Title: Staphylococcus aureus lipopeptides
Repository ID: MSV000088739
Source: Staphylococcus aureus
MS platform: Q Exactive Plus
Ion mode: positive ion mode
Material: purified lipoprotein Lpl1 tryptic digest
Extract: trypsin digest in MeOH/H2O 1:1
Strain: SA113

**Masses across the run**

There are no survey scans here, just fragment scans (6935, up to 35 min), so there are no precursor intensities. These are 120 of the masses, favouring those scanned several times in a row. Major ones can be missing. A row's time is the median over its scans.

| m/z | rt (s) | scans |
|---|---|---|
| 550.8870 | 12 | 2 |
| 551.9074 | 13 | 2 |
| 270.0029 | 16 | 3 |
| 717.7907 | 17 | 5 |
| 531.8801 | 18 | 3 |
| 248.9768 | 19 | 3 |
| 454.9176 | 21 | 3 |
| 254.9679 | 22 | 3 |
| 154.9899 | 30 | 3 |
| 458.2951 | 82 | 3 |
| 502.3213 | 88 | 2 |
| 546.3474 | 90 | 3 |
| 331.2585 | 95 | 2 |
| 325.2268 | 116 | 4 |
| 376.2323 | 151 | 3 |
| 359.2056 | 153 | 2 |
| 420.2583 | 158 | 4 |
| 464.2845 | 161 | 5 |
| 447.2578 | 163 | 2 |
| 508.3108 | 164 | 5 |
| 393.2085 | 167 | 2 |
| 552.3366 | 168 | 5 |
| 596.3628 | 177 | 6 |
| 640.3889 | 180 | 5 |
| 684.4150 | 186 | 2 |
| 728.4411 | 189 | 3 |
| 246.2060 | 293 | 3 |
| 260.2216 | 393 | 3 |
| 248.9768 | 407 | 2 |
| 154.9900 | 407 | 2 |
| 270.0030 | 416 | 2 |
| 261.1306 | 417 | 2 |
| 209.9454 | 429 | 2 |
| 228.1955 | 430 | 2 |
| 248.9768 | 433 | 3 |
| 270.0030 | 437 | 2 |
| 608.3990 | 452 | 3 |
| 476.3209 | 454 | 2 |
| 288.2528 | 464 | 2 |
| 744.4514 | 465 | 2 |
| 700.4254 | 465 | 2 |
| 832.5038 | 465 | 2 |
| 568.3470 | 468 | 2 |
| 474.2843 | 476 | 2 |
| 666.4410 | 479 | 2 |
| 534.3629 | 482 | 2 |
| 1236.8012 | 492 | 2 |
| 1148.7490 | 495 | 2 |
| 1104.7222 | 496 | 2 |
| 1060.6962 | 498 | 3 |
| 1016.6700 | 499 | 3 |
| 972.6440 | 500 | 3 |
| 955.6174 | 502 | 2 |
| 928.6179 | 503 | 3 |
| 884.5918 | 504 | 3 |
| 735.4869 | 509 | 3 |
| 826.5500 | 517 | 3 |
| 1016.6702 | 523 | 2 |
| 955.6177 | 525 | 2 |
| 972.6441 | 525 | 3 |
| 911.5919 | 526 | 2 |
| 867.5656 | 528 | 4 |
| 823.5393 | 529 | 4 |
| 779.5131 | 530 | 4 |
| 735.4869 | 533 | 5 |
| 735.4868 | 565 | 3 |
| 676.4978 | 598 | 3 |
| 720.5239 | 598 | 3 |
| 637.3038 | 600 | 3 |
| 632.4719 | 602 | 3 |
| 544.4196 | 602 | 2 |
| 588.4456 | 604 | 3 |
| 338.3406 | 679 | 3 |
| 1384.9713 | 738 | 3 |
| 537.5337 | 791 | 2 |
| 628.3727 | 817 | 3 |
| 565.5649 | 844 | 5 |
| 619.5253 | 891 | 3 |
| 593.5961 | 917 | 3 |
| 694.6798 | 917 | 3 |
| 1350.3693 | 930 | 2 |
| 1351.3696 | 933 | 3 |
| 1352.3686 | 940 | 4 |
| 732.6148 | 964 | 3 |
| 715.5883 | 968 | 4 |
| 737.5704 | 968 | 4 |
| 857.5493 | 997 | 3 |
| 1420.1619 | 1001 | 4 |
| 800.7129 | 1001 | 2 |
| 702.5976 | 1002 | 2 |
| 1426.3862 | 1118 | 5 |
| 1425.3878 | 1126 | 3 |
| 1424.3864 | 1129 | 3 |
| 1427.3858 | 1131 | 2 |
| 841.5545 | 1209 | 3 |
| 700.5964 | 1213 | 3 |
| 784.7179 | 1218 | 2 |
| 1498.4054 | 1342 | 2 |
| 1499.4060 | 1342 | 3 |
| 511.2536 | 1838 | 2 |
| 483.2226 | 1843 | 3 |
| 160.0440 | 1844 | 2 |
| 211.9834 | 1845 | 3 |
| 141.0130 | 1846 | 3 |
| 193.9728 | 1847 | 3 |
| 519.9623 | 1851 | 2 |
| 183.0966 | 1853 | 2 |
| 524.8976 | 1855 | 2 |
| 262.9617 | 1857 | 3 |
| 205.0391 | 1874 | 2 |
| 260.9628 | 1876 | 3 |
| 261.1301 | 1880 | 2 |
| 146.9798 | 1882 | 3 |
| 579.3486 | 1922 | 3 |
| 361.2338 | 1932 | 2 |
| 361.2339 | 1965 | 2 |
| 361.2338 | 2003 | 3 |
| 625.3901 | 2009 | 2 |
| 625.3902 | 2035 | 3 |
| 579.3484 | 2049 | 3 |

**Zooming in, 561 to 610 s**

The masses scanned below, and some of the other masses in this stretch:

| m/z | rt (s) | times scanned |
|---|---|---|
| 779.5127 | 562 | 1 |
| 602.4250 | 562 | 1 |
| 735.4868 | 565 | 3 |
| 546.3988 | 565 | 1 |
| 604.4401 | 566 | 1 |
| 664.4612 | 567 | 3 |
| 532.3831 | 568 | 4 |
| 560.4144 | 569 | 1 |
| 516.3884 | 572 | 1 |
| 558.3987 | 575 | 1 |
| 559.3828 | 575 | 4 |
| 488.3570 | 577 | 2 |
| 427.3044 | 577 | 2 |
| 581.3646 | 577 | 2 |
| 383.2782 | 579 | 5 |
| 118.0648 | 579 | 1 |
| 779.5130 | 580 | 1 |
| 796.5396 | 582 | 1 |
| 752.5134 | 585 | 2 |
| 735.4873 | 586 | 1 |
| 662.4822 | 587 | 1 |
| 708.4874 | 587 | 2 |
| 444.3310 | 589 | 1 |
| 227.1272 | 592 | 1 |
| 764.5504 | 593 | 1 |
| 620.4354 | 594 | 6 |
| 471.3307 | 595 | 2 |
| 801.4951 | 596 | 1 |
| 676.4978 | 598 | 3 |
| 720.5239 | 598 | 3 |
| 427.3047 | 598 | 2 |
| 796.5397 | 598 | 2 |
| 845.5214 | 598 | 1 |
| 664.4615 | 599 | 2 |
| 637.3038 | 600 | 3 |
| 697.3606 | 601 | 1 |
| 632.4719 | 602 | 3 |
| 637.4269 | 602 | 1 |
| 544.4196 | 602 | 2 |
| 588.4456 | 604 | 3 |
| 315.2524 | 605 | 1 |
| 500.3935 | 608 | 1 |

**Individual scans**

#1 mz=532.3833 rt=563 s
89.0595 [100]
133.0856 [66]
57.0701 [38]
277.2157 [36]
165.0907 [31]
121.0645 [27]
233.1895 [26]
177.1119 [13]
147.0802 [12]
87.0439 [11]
Likely CC(C)(C)CC(C)(C)c1ccc(OCCOCCOCCOCCOCCOCCOCCO)cc1 (C28H50O8, [M+NH4]+). Confidence 0.78. Likely class: Benzene and substituted derivatives.
Peak assignments: 57.0701 = C4H9+ (piece *C(C)(C)C) | 87.0439 = C4H7O2+ | 121.0645 = C8H9O+ | 147.0802 = C10H11O+ | 165.0907 = C10H13O2+ | 233.1895 = C16H25O+ (piece *CCOc1ccc(C(C)(C)CC(C)(C)C)cc1) | 277.2157 = C18H29O2+ (piece *CCOCCOc1ccc(C(C)(C)CC(C)(C)C)cc1)
Chance of each structure for C28H50O8 [M+NH4]+: 0.78 CC(C)(C)CC(C)(C)c1ccc(OCCOCCOCCOCCOCCOCCOCCO)cc1 | 0.22 none of these

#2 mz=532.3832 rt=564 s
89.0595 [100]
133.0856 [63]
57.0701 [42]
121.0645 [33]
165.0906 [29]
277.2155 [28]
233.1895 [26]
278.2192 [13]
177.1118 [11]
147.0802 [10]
Likely CC(C)(C)CC(C)(C)c1ccc(OCCOCCOCCOCCOCCOCCOCCO)cc1 (C28H50O8, [M+NH4]+). Confidence 0.78. Likely class: Benzene and substituted derivatives.
Peak assignments: 57.0701 = C4H9+ (piece *C(C)(C)C) | 121.0645 = C8H9O+ | 147.0802 = C10H11O+ | 165.0906 = C10H13O2+ | 233.1895 = C16H25O+ (piece *CCOc1ccc(C(C)(C)CC(C)(C)C)cc1) | 277.2155 = C18H29O2+ (piece *CCOCCOc1ccc(C(C)(C)CC(C)(C)C)cc1)
Chance of each structure for C28H50O8 [M+NH4]+: 0.78 CC(C)(C)CC(C)(C)c1ccc(OCCOCCOCCOCCOCCOCCOCCO)cc1 | 0.22 none of these

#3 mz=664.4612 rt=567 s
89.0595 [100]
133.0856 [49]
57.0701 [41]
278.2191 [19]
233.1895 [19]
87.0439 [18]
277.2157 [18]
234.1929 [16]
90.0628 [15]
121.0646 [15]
Ion C34H66NO11+, likely [M+NH4]+ of C34H62O11; structure open. Confidence 0.95.
Peak assignments: 57.0701 = C4H9+ | 87.0439 = C4H7O2+ | 89.0595 = C4H9O2+ | 121.0646 = C8H9O+ | 133.0856 = C6H13O3+ | 233.1895 = C16H25O+ | 277.2157 = C18H29O2+
Chance of each structure for C34H62O11 [M+NH4]+: 0.48 Oxtoxynol-10, CC(C)(C)CC(C)(C)c1ccc(OCCOCCOCCOCCOCCOCCOCCOCCOCCOCCO)cc1 | 0.10 CCCCCCCCc1ccc(OCCOCCOCCOCCOCCOCCOCCOCCOCCOCCO)cc1 | 0.42 none of these

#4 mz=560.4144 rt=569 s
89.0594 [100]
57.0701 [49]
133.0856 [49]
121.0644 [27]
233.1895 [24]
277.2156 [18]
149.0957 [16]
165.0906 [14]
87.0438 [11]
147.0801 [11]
Tentatively CCOCCOCCOCCOCCOCCOCCOCCOc1ccc(C(C)(C)CC(C)(C)C)cc1 (C30H54O8, [M+NH4]+). Confidence 0.53.
Peak assignments: 57.0701 = C4H9+ | 87.0438 = C4H7O2+ | 121.0644 = C8H9O+ | 147.0801 = C10H11O+ | 149.0957 = C10H13O+ | 165.0906 = C10H13O2+ | 233.1895 = C16H25O+ | 277.2156 = C18H29O2+
Chance of each structure for C30H54O8 [M+NH4]+: 0.53 CCOCCOCCOCCOCCOCCOCCOCCOc1ccc(C(C)(C)CC(C)(C)C)cc1 | 0.47 none of these

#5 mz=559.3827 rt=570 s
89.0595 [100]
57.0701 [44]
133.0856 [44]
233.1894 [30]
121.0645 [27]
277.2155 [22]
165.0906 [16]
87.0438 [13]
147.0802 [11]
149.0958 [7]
Likely Anapoe-X-114, CC(C)(C)CC(C)(C)c1ccc(OCCOCCOCCOCCOCCOCCOCCOCCO)cc1 (C30H54O9, [M+H]+). Confidence 0.70. Likely class: Benzene and substituted derivatives.
Peak assignments: 57.0701 = C4H9+ (piece *C(C)(C)C) | 87.0438 = C4H7O2+ | 89.0595 = C4H9O2+ (piece *CCOCCO) | 121.0645 = C8H9O+ | 133.0856 = C6H13O3+ (piece *CCOCCOCCO) | 147.0802 = C10H11O+ | 149.0958 = C10H13O+ | 165.0906 = C10H13O2+ | 233.1894 = C16H25O+ (piece *CCOc1ccc(C(C)(C)CC(C)(C)C)cc1) | 277.2155 = C18H29O2+ (piece *CCOCCOc1ccc(C(C)(C)CC(C)(C)C)cc1)
Chance of each structure for C30H54O9 [M+H]+: 0.70 Anapoe-X-114, CC(C)(C)CC(C)(C)c1ccc(OCCOCCOCCOCCOCCOCCOCCOCCO)cc1 | 0.30 none of these

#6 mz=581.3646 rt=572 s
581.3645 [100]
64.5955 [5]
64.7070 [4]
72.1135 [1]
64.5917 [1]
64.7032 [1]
Ion formula C30H54NaO9+; adduct and structure open. This ion alone may not settle the call.

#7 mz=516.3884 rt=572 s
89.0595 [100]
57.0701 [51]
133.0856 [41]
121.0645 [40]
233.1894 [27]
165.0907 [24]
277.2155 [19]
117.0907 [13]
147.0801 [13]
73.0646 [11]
Ion C28H54NO7+, likely [M+NH4]+ of C28H50O7; structure open. Confidence 0.97. Likely class: Benzene and substituted derivatives.
Peak assignments: 57.0701 = C4H9+ | 73.0646 = C4H9O+ | 117.0907 = C6H13O2+ | 121.0645 = C8H9O+ | 147.0801 = C10H11O+ | 165.0907 = C10H13O2+ | 233.1894 = C16H25O+ | 277.2155 = C18H29O2+
Chance of each structure for C28H50O7 [M+NH4]+: 0.16 CCOCCOCCOCCOCCOCCOCCOc1ccc(C(C)(C)CC(C)(C)C)cc1 (in silico) | 0.84 none of these

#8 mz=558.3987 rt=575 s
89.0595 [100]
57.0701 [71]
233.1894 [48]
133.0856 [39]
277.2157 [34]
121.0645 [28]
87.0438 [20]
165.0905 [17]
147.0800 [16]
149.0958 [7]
Best ion formula, uncertain: C30H56NO8+. Confidence 0.82.
Peak assignments: 57.0701 = C4H9+ | 87.0438 = C4H7O2+ | 121.0645 = C8H9O+ | 147.0800 = C10H11O+ | 149.0958 = C10H13O+ | 165.0905 = C10H13O2+ | 233.1894 = C16H25O+ | 277.2157 = C18H29O2+

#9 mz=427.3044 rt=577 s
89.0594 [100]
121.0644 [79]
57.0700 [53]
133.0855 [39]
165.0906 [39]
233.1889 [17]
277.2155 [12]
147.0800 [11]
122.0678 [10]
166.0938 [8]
Ion C24H43O6+, likely [M+H]+ of C24H42O6; structure open. Confidence 0.99. Likely class: Benzene and substituted derivatives.
Peak assignments: 57.0700 = C4H9+ | 121.0644 = C8H9O+ | 147.0800 = C10H11O+ | 165.0906 = C10H13O2+ | 233.1889 = C16H25O+ | 277.2155 = C18H29O2+
Chance of each structure for C24H42O6 [M+H]+: 0.52 CC(C)(C)CC(C)(C)c1ccc(OCCOCCOCCOCCOCCO)cc1 | 0.48 none of these

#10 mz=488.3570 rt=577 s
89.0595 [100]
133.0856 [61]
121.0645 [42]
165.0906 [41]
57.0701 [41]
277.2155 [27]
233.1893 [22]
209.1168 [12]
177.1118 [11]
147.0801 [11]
[M+NH4]+ of C26H46O7; a weak lead is CC(C)(C)CC(C)(C)c1ccc(OCCOCCOCCOCCOCCOCCO)cc1 or something close to it. Confidence 0.53. Likely class: Benzene and substituted derivatives.
Peak assignments: 57.0701 = C4H9+ | 121.0645 = C8H9O+ | 147.0801 = C10H11O+ | 165.0906 = C10H13O2+ | 209.1168 = C12H17O3+ | 233.1893 = C16H25O+
Chance of each structure for C26H46O7 [M+NH4]+: 0.45 CC(C)(C)CC(C)(C)c1ccc(OCCOCCOCCOCCOCCOCCO)cc1 | 0.55 none of these

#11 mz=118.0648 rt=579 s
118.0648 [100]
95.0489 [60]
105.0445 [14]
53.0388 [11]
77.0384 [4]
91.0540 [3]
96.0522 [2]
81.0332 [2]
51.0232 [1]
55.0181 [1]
Best ion formula, uncertain: C8H8N+.

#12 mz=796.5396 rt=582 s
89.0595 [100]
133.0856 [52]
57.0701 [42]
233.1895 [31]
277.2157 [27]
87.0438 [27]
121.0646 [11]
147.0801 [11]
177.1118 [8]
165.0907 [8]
Ion C40H78NO14+, likely [M+NH4]+ of C40H74O14; structure open. Confidence 0.98. Likely class: Benzene and substituted derivatives.
Peak assignments: 57.0701 = C4H9+ | 87.0438 = C4H7O2+ | 89.0595 = C4H9O2+ | 121.0646 = C8H9O+ | 133.0856 = C6H13O3+ | 147.0801 = C10H11O+ | 165.0907 = C10H13O2+ | 177.1118 = C8H17O4+ | 233.1895 = C16H25O+ | 277.2157 = C18H29O2+
Chance of each structure for C40H74O14 [M+NH4]+: 0.48 Triton X-100.13, CC(C)(C)CC(C)(C)c1ccc(OCCOCCOCCOCCOCCOCCOCCOCCOCCOCCOCCOCCOCCO)cc1 | 0.15 CCCCCCCCc1ccc(OCCOCCOCCOCCOCCOCCOCCOCCOCCOCCOCCOCCOCCO)cc1 | 0.37 none of these

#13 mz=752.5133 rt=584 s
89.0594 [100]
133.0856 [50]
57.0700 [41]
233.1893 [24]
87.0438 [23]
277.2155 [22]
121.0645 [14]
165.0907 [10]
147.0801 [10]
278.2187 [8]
Likely CC(C)(C)CC(C)(C)c1ccc(OCCOCCOCCOCCOCCOCCOCCOCCOCCOCCOCCOCCO)cc1 (C38H70O13, [M+NH4]+). Confidence 0.75. Likely class: Benzene and substituted derivatives.
Peak assignments: 57.0700 = C4H9+ (piece *C(C)(C)C) | 87.0438 = C4H7O2+ | 89.0594 = C4H9O2+ (piece *CCOCCO) | 121.0645 = C8H9O+ | 133.0856 = C6H13O3+ (piece *CCOCCOCCO) | 147.0801 = C10H11O+ | 165.0907 = C10H13O2+ | 233.1893 = C16H25O+ (piece *CCOc1ccc(C(C)(C)CC(C)(C)C)cc1) | 277.2155 = C18H29O2+ (piece *CCOCCOc1ccc(C(C)(C)CC(C)(C)C)cc1)
Chance of each structure for C38H70O13 [M+NH4]+: 0.75 CC(C)(C)CC(C)(C)c1ccc(OCCOCCOCCOCCOCCOCCOCCOCCOCCOCCOCCOCCO)cc1 | 0.04 CCCCCCCCc1ccc(OCCOCCOCCOCCOCCOCCOCCOCCOCCOCCOCCOCCO)cc1 | 0.21 none of these

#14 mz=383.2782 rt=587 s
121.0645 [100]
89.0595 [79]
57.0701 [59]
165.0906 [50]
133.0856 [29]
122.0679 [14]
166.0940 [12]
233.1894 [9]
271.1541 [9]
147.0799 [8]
Likely Triton X-45(n=4), CC(C)(C)CC(C)(C)c1ccc(OCCOCCOCCOCCO)cc1 (C22H38O5, [M+H]+). Confidence 0.76. Likely class: Benzene and substituted derivatives.
Peak assignments: 57.0701 = C4H9+ (piece *C(C)(C)C) | 121.0645 = C8H9O+ | 147.0799 = C10H11O+ | 165.0906 = C10H13O2+ | 233.1894 = C16H25O+ (piece *CCOc1ccc(C(C)(C)CC(C)(C)C)cc1) | 271.1541 = C14H23O5+ (piece *c1ccc(OCCOCCOCCOCCO)cc1)
Chance of each structure for C22H38O5 [M+H]+: 0.76 Triton X-45(n=4), CC(C)(C)CC(C)(C)c1ccc(OCCOCCOCCOCCO)cc1 | 0.24 none of these

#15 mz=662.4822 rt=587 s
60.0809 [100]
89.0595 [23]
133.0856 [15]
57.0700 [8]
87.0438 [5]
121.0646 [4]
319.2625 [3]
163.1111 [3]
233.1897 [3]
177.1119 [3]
Tentative formulas, best first: C35H68NO10+ 0.77. Assuming C35H68NO10+: assigned product ions: 121.0646 C8H9O+, 87.0438 C4H7O2+, 57.0700 C4H9+.

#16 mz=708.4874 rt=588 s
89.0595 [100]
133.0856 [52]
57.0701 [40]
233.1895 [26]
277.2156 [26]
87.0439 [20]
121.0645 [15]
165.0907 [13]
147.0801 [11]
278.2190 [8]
Likely Octoxynol-11, CC(C)(C)CC(C)(C)c1ccc(OCCOCCOCCOCCOCCOCCOCCOCCOCCOCCOCCO)cc1 (C36H66O12, [M+NH4]+). Confidence 0.76. Likely class: Benzene and substituted derivatives.
Peak assignments: 57.0701 = C4H9+ (piece *C(C)(C)C) | 87.0439 = C4H7O2+ | 89.0595 = C4H9O2+ (piece *CCOCCO) | 121.0645 = C8H9O+ | 133.0856 = C6H13O3+ (piece *CCOCCOCCO) | 147.0801 = C10H11O+ | 165.0907 = C10H13O2+ | 233.1895 = C16H25O+ (piece *CCOc1ccc(C(C)(C)CC(C)(C)C)cc1) | 277.2156 = C18H29O2+ (piece *CCOCCOc1ccc(C(C)(C)CC(C)(C)C)cc1)
Chance of each structure for C36H66O12 [M+NH4]+: 0.76 Octoxynol-11, CC(C)(C)CC(C)(C)c1ccc(OCCOCCOCCOCCOCCOCCOCCOCCOCCOCCOCCO)cc1 | 0.03 CCCCCCCCc1ccc(OCCOCCOCCOCCOCCOCCOCCOCCOCCOCCOCCO)cc1 | 0.21 none of these

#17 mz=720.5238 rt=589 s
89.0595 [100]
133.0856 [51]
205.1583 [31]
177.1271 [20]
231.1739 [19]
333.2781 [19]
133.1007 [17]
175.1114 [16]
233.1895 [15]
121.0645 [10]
Tentative formulas, best first: C38H74NO11+ 0.69. Assuming C38H74NO11+: assigned ions: 333.2781 C22H37O2+, 233.1895 C16H25O+, 231.1739 C16H23O+, 205.1583 C14H21O+, 177.1271 C12H17O+, 175.1114 C12H15O+, 133.1007 C10H13+, 121.0645 C8H9O+.

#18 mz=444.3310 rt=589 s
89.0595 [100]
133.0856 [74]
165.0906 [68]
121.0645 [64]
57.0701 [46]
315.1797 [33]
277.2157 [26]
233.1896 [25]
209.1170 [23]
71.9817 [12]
Likely CC(C)(C)CC(C)(C)c1ccc(OCCOCCOCCOCCOCCO)cc1 (C24H42O6, [M+NH4]+). Confidence 0.76.
Peak assignments: 57.0701 = C4H9+ (piece *C(C)(C)C) | 121.0645 = C8H9O+ | 165.0906 = C10H13O2+ | 209.1170 = C12H17O3+ | 233.1896 = C16H25O+ (piece *CCOc1ccc(C(C)(C)CC(C)(C)C)cc1) | 315.1797 = C16H27O6+ (piece *c1ccc(OCCOCCOCCOCCOCCO)cc1)
Chance of each structure for C24H42O6 [M+NH4]+: 0.76 CC(C)(C)CC(C)(C)c1ccc(OCCOCCOCCOCCOCCO)cc1 | 0.24 none of these

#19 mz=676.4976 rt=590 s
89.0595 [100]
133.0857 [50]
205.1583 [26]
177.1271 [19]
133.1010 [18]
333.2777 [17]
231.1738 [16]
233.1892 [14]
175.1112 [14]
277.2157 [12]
Ion C36H70NO10+, likely [M+NH4]+ of C36H66O10; structure open. Confidence 0.96.
Peak assignments: 133.1010 = C10H13+ | 175.1112 = C12H15O+ | 177.1271 = C12H17O+ | 205.1583 = C14H21O+ | 231.1738 = C16H23O+ | 233.1892 = C16H25O+ | 277.2157 = C18H29O2+ | 333.2777 = C22H37O2+
Chance of each structure for C36H66O10 [M+NH4]+: 0.15 CCCCCCCCCCCCc1ccc(OCCOCCOCCOCCOCCOCCOCCOCCOCCO)cc1 | 0.04 CC(C)(C)CC(C)(C)c1ccc(OCCOCCOCCOCCOCCOCCOCCOCCOCCO)c(C(C)(C)C)c1 (in silico) | 0.81 none of these

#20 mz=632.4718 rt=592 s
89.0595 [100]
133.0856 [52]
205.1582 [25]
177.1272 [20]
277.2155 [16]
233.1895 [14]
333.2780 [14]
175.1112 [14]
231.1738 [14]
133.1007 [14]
Ion C34H66NO9+, likely [M+NH4]+ of C34H62O9; structure open. Confidence 0.88. Likely class: Benzene and substituted derivatives. This scan alone may not settle the call.
Peak assignments: 133.1007 = C10H13+ | 175.1112 = C12H15O+ | 177.1272 = C12H17O+ | 205.1582 = C14H21O+ | 231.1738 = C16H23O+ | 233.1895 = C16H25O+ | 277.2155 = C18H29O2+ | 333.2780 = C22H37O2+

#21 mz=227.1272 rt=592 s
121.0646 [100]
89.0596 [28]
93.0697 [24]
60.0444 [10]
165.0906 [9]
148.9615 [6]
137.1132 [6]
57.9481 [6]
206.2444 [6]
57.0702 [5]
Tentatively 2-[2-(2-phenoxyethoxy)ethoxy]ethanol, OCCOCCOCCOc1ccccc1 (C12H18O4, [M+H]+). Confidence 0.51. Likely class: Phenol ethers.
Peak assignments: 57.0702 = C4H9+ | 89.0596 = C4H9O2+ | 93.0697 = C7H9+ | 121.0646 = C8H9O+ | 165.0906 = C10H13O2+ (loss of C2H6O2)
Chance of each structure for C12H18O4 [M+H]+: 0.51 2-[2-(2-phenoxyethoxy)ethoxy]ethanol, OCCOCCOCCOc1ccccc1 | 0.49 none of these

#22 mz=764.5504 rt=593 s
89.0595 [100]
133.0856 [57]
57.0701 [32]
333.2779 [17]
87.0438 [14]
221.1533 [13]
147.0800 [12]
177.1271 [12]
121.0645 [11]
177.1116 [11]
Ion C40H78NO12+, likely [M+NH4]+ of C40H74O12; structure open. Confidence 0.81. Likely class: Benzene and substituted derivatives.
Peak assignments: 57.0701 = C4H9+ | 87.0438 = C4H7O2+ | 89.0595 = C4H9O2+ | 121.0645 = C8H9O+ | 133.0856 = C6H13O3+ | 147.0800 = C10H11O+ | 177.1116 = C8H17O4+ | 177.1271 = C12H17O+ | 221.1533 = C14H21O2+ | 333.2779 = C22H37O2+

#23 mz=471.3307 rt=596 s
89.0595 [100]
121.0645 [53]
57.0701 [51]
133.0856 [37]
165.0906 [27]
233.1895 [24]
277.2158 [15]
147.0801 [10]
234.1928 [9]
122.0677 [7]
Tentatively CC(C)(C)CC(C)(C)c1ccc(OCCOCCOCCOCCOCCOCCO)cc1 (C26H46O7, [M+H]+). Confidence 0.55. Likely class: Benzene and substituted derivatives.
Peak assignments: 57.0701 = C4H9+ | 121.0645 = C8H9O+ | 147.0801 = C10H11O+ | 165.0906 = C10H13O2+ | 233.1895 = C16H25O+ | 277.2158 = C18H29O2+
Chance of each structure for C26H46O7 [M+H]+: 0.55 CC(C)(C)CC(C)(C)c1ccc(OCCOCCOCCOCCOCCOCCO)cc1 | 0.45 none of these

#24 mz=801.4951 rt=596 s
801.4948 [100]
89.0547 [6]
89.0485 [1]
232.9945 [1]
Ion formula C40H74NaO14+; adduct and structure open. This ion alone may not settle the call.

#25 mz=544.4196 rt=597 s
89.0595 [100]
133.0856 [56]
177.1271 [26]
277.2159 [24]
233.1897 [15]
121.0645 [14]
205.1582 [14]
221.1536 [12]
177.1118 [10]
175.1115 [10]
Ion C30H58NO7+, likely [M+NH4]+ of C30H54O7; structure open. Confidence 0.92. Likely class: Benzene and substituted derivatives.
Peak assignments: 121.0645 = C8H9O+ | 175.1115 = C12H15O+ | 177.1271 = C12H17O+ | 205.1582 = C14H21O+ | 221.1536 = C14H21O2+ | 233.1897 = C16H25O+ | 277.2159 = C18H29O2+

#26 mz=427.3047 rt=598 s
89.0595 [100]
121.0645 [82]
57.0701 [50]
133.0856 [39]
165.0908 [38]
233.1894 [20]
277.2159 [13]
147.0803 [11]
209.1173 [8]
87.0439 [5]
Ion C24H43O6+, likely [M+H]+ of C24H42O6; structure open. Confidence 1.00. Likely class: Benzene and substituted derivatives.
Peak assignments: 57.0701 = C4H9+ | 87.0439 = C4H7O2+ | 121.0645 = C8H9O+ | 147.0803 = C10H11O+ | 165.0908 = C10H13O2+ | 209.1173 = C12H17O3+ | 233.1894 = C16H25O+ | 277.2159 = C18H29O2+
Chance of each structure for C24H42O6 [M+H]+: 0.53 CC(C)(C)CC(C)(C)c1ccc(OCCOCCOCCOCCOCCO)cc1 | 0.47 none of these

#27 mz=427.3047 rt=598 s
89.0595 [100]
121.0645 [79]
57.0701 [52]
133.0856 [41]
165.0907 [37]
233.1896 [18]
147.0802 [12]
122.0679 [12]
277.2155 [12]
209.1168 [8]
Ion C24H43O6+, likely [M+H]+ of C24H42O6; structure open. Confidence 0.99. Likely class: Benzene and substituted derivatives.
Peak assignments: 57.0701 = C4H9+ | 121.0645 = C8H9O+ | 147.0802 = C10H11O+ | 165.0907 = C10H13O2+ | 209.1168 = C12H17O3+ | 233.1896 = C16H25O+ | 277.2155 = C18H29O2+
Chance of each structure for C24H42O6 [M+H]+: 0.52 CC(C)(C)CC(C)(C)c1ccc(OCCOCCOCCOCCOCCO)cc1 | 0.48 none of these

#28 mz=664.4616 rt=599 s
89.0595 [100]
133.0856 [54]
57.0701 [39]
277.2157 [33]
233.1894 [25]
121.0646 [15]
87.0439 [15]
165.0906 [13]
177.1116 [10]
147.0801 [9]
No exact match. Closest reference: Nonoxynol-9, CCCCCCCCCc1ccc(OCCOCCOCCOCCOCCOCCOCCOCCOCCO)cc1 ([M+NH4]+ 634.4525), shifted by +30.0106 (+CH2O). (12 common, 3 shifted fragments) So [M+NH4]+ of C34H62O11. The formula is firmer than the structure.
Peak assignments: 57.0701 = C4H9+ | 87.0439 = C4H7O2+ | 89.0595 = C4H9O2+ | 121.0646 = C8H9O+ | 133.0856 = C6H13O3+ | 147.0801 = C10H11O+ | 165.0906 = C10H13O2+ | 177.1116 = C8H17O4+ | 277.2157 = C18H29O2+

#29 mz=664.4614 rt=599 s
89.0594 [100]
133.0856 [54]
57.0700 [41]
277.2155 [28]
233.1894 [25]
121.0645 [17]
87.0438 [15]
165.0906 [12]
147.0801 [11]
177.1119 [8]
Ion C34H66NO11+, likely [M+NH4]+ of C34H62O11; structure open. Confidence 0.98.
Peak assignments: 57.0700 = C4H9+ | 87.0438 = C4H7O2+ | 89.0594 = C4H9O2+ | 121.0645 = C8H9O+ | 133.0856 = C6H13O3+ | 147.0801 = C10H11O+ | 165.0906 = C10H13O2+ | 177.1119 = C8H17O4+ | 233.1894 = C16H25O+ | 277.2155 = C18H29O2+
Chance of each structure for C34H62O11 [M+NH4]+: 0.48 Oxtoxynol-10, CC(C)(C)CC(C)(C)c1ccc(OCCOCCOCCOCCOCCOCCOCCOCCOCCOCCO)cc1 | 0.10 CCCCCCCCc1ccc(OCCOCCOCCOCCOCCOCCOCCOCCOCCOCCO)cc1 | 0.42 none of these

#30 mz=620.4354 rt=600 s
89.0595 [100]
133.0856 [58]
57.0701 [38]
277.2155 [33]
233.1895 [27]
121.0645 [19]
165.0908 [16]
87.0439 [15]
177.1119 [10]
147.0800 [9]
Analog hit: Nonoxynol-9 | CCCCCCCCCc1ccc(OCCOCCOCCOCCOCCOCCOCCOCCOCCO)cc1 | [M+NH4]+ | delta -14.0157 | -CH2. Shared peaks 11, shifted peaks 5. Likely C32H58O10, observed as [M+NH4]+. Probably one CH2 fewer (demethylated form or lower homolog); the site is not known. The formula is firmer than the structure.
Peak assignments: 57.0701 = C4H9+ | 87.0439 = C4H7O2+ | 89.0595 = C4H9O2+ | 121.0645 = C8H9O+ | 133.0856 = C6H13O3+ | 147.0800 = C10H11O+ | 165.0908 = C10H13O2+ | 177.1119 = C8H17O4+ | 233.1895 = C16H25O+ | 277.2155 = C18H29O2+

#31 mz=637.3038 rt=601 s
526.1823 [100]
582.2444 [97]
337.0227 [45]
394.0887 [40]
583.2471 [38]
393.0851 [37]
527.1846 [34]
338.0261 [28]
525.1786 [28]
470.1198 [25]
Best ion formula, uncertain: C33H51O8P2+. Some main peaks are unassigned, so the spectrum may be mixed.

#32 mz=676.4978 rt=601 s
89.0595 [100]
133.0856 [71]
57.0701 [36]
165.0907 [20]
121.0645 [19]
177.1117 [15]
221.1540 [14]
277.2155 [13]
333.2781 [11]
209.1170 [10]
Ion formula C36H70NO10+; adduct and structure open. Confidence 0.96. Likely class: Phenol ethers.
Peak assignments: 57.0701 = C4H9+ | 121.0645 = C8H9O+ | 165.0907 = C10H13O2+ | 209.1170 = C12H17O3+ | 277.2155 = C18H29O2+ | 333.2781 = C22H37O2+

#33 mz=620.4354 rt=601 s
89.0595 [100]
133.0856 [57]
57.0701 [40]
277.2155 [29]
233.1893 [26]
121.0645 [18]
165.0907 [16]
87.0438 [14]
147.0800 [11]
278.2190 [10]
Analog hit: Nonoxynol-9 | CCCCCCCCCc1ccc(OCCOCCOCCOCCOCCOCCOCCOCCOCCO)cc1 | [M+NH4]+ | delta -14.0157 | -CH2. (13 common, 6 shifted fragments) Formula C32H58O10, [M+NH4]+. Reads as one CH2 fewer (demethylated form or lower homolog). The formula is firmer than the structure.
Peak assignments: 57.0701 = C4H9+ | 87.0438 = C4H7O2+ | 89.0595 = C4H9O2+ | 121.0645 = C8H9O+ | 133.0856 = C6H13O3+ | 147.0800 = C10H11O+ | 165.0907 = C10H13O2+ | 233.1893 = C16H25O+ | 277.2155 = C18H29O2+

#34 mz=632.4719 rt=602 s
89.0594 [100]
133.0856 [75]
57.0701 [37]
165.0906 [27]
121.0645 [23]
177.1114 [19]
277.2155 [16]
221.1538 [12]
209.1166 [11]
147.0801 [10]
Ion C34H66NO9+, likely [M+NH4]+ of C34H62O9; structure open. Confidence 0.98. Likely class: Benzene and substituted derivatives.
Peak assignments: 57.0701 = C4H9+ | 121.0645 = C8H9O+ | 147.0801 = C10H11O+ | 165.0906 = C10H13O2+ | 209.1166 = C12H17O3+ | 221.1538 = C14H21O2+ | 277.2155 = C18H29O2+

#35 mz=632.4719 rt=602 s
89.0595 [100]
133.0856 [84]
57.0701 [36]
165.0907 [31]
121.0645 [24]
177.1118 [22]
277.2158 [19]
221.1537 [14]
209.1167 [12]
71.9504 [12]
Ion C34H66NO9+, likely [M+NH4]+ of C34H62O9; structure open. Confidence 0.98.
Peak assignments: 57.0701 = C4H9+ | 121.0645 = C8H9O+ | 165.0907 = C10H13O2+ | 209.1167 = C12H17O3+ | 221.1537 = C14H21O2+ | 277.2158 = C18H29O2+

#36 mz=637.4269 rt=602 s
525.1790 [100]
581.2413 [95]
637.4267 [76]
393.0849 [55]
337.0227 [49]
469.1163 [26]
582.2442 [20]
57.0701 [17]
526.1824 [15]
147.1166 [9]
Elutes with scan 20, and the two masses fit one molecule, C34H62O9, as [M+NH4]+ there and [M+Na]+ here. So this ion is probably C34H62NaO9+.

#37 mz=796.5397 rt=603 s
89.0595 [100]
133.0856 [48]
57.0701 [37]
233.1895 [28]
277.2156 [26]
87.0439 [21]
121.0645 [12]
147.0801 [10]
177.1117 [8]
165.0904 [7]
Ion C40H78NO14+, likely [M+NH4]+ of C40H74O14; structure open. Confidence 0.97. Likely class: Benzene and substituted derivatives.
Peak assignments: 57.0701 = C4H9+ | 87.0439 = C4H7O2+ | 89.0595 = C4H9O2+ | 121.0645 = C8H9O+ | 133.0856 = C6H13O3+ | 147.0801 = C10H11O+ | 165.0904 = C10H13O2+ | 177.1117 = C8H17O4+ | 233.1895 = C16H25O+ | 277.2156 = C18H29O2+
Chance of each structure for C40H74O14 [M+NH4]+: 0.48 Triton X-100.13, CC(C)(C)CC(C)(C)c1ccc(OCCOCCOCCOCCOCCOCCOCCOCCOCCOCCOCCOCCOCCO)cc1 | 0.15 CCCCCCCCc1ccc(OCCOCCOCCOCCOCCOCCOCCOCCOCCOCCOCCOCCOCCO)cc1 | 0.37 none of these

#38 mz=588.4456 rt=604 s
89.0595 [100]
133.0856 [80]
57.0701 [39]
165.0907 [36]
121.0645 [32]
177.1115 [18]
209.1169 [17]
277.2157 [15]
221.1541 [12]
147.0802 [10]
Ion C32H62NO8+, likely [M+NH4]+ of C32H58O8; structure open. Confidence 0.97. Likely class: Benzene and substituted derivatives.
Peak assignments: 57.0701 = C4H9+ | 121.0645 = C8H9O+ | 147.0802 = C10H11O+ | 165.0907 = C10H13O2+ | 209.1169 = C12H17O3+ | 277.2157 = C18H29O2+

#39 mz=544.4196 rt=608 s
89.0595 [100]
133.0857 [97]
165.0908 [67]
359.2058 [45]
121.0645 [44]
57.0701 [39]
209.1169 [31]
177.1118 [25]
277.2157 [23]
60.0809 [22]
Ion formula C30H58NO7+; adduct and structure open. Confidence 1.00. Likely class: Benzene and substituted derivatives.
Peak assignments: 57.0701 = C4H9+ | 121.0645 = C8H9O+ | 165.0908 = C10H13O2+ | 209.1169 = C12H17O3+ | 277.2157 = C18H29O2+ | 359.2058 = C18H31O7+

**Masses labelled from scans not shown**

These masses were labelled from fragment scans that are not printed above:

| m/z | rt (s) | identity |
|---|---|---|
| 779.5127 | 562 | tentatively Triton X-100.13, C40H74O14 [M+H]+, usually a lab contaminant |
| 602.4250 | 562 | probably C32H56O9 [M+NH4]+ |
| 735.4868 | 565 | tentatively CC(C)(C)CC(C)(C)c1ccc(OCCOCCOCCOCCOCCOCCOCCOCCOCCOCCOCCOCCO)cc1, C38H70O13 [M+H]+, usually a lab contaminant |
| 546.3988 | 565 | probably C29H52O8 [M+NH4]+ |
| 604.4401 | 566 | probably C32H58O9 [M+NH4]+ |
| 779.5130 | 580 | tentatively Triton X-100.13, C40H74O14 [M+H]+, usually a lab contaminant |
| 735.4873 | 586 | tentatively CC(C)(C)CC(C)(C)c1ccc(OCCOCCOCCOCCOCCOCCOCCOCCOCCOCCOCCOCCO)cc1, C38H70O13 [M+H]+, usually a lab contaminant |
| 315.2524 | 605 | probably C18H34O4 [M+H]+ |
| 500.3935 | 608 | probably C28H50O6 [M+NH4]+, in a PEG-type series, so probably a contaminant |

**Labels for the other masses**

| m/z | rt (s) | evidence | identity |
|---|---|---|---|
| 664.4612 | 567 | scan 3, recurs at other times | probably C34H62O11 [M+NH4]+ (perhaps background, or a peak's tail) |
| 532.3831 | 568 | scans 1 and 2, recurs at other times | likely CC(C)(C)CC(C)(C)c1ccc(OCCOCCOCCOCCOCCOCCOCCO)cc1, C28H50O8 [M+NH4]+, usually a lab contaminant (perhaps background, or a peak's tail) |
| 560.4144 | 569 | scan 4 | tentatively CCOCCOCCOCCOCCOCCOCCOCCOc1ccc(C(C)(C)CC(C)(C)C)cc1, C30H54O8 [M+NH4]+, usually a lab contaminant |
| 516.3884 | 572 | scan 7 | probably C28H50O7 [M+NH4]+ |
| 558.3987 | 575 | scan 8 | tentatively C30H56NO8+ |
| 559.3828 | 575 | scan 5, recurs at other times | likely Anapoe-X-114, C30H54O9 [M+H]+, usually a lab contaminant (perhaps background, or a peak's tail) |
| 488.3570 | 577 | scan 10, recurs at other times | tentatively CC(C)(C)CC(C)(C)c1ccc(OCCOCCOCCOCCOCCOCCO)cc1 or an isomer, C26H46O7 [M+NH4]+, usually a lab contaminant (perhaps background, or a peak's tail) |
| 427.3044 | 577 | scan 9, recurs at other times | probably C24H42O6 [M+H]+ (perhaps background, or a peak's tail) |
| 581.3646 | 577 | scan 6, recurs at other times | probably C30H54NaO9+ (perhaps background, or a peak's tail) |
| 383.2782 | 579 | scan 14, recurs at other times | likely Triton X-45(n=4), C22H38O5 [M+H]+, usually a lab contaminant (perhaps background, or a peak's tail) |
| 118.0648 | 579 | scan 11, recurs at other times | tentatively C8H8N+ (perhaps background, or a peak's tail) |
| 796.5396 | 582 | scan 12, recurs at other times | probably C40H74O14 [M+NH4]+ (perhaps background, or a peak's tail) |
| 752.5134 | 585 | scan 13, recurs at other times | likely CC(C)(C)CC(C)(C)c1ccc(OCCOCCOCCOCCOCCOCCOCCOCCOCCOCCOCCOCCO)cc1, C38H70O13 [M+NH4]+, usually a lab contaminant (perhaps background, or a peak's tail) |
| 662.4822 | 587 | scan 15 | no label |
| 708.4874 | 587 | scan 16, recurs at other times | likely Octoxynol-11, C36H66O12 [M+NH4]+, usually a lab contaminant (perhaps background, or a peak's tail) |
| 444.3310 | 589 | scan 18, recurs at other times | likely CC(C)(C)CC(C)(C)c1ccc(OCCOCCOCCOCCOCCO)cc1, C24H42O6 [M+NH4]+, usually a lab contaminant (perhaps background, or a peak's tail) |
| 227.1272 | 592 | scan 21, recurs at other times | tentatively 2-[2-(2-phenoxyethoxy)ethoxy]ethanol, C12H18O4 [M+H]+, usually a lab contaminant (perhaps background, or a peak's tail) |
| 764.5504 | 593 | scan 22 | probably C40H74O12 [M+NH4]+, in a PEG-type series, so probably a contaminant |
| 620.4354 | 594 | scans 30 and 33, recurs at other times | probably C32H58O10 [M+NH4]+ (perhaps background, or a peak's tail) |
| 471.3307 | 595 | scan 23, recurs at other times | tentatively CC(C)(C)CC(C)(C)c1ccc(OCCOCCOCCOCCOCCOCCO)cc1, C26H46O7 [M+H]+, usually a lab contaminant (perhaps background, or a peak's tail) |
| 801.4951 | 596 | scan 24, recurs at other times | probably C40H74NaO14+ (perhaps background, or a peak's tail) |
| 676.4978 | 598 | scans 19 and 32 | probably C36H66O10 [M+NH4]+, in a PEG-type series, so probably a contaminant |
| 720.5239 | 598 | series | probably an ethoxylated polymer, one of a series with steps of C2H4O |
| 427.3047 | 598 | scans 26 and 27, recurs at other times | probably C24H42O6 [M+H]+ (perhaps background, or a peak's tail) |
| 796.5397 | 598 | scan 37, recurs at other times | probably C40H74O14 [M+NH4]+ (perhaps background, or a peak's tail) |
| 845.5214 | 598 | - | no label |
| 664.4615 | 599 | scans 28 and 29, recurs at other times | probably C34H62O11 [M+NH4]+ (perhaps background, or a peak's tail) |
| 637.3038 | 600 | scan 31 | tentatively C33H51O8P2+ (the spectrum may be mixed) |
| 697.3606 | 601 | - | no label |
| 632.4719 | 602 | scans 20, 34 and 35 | probably C34H62O9 [M+NH4]+, in a PEG-type series, so probably a contaminant |
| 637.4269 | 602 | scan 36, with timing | probably [M+Na]+ of the molecule that gives 632.4719 (C34H62O9), in a PEG-type series, so probably a contaminant |
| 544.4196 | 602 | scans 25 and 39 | probably C30H54O7 [M+NH4]+, in a PEG-type series, so probably a contaminant |
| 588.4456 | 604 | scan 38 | probably C32H58O8 [M+NH4]+, in a PEG-type series, so probably a contaminant |

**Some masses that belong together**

- At 602 s, 2 masses probably come from one molecule, C34H62O9, in a PEG-type series, so probably a contaminant: 632.4719 [M+NH4]+ and 637.4269 [M+Na]+.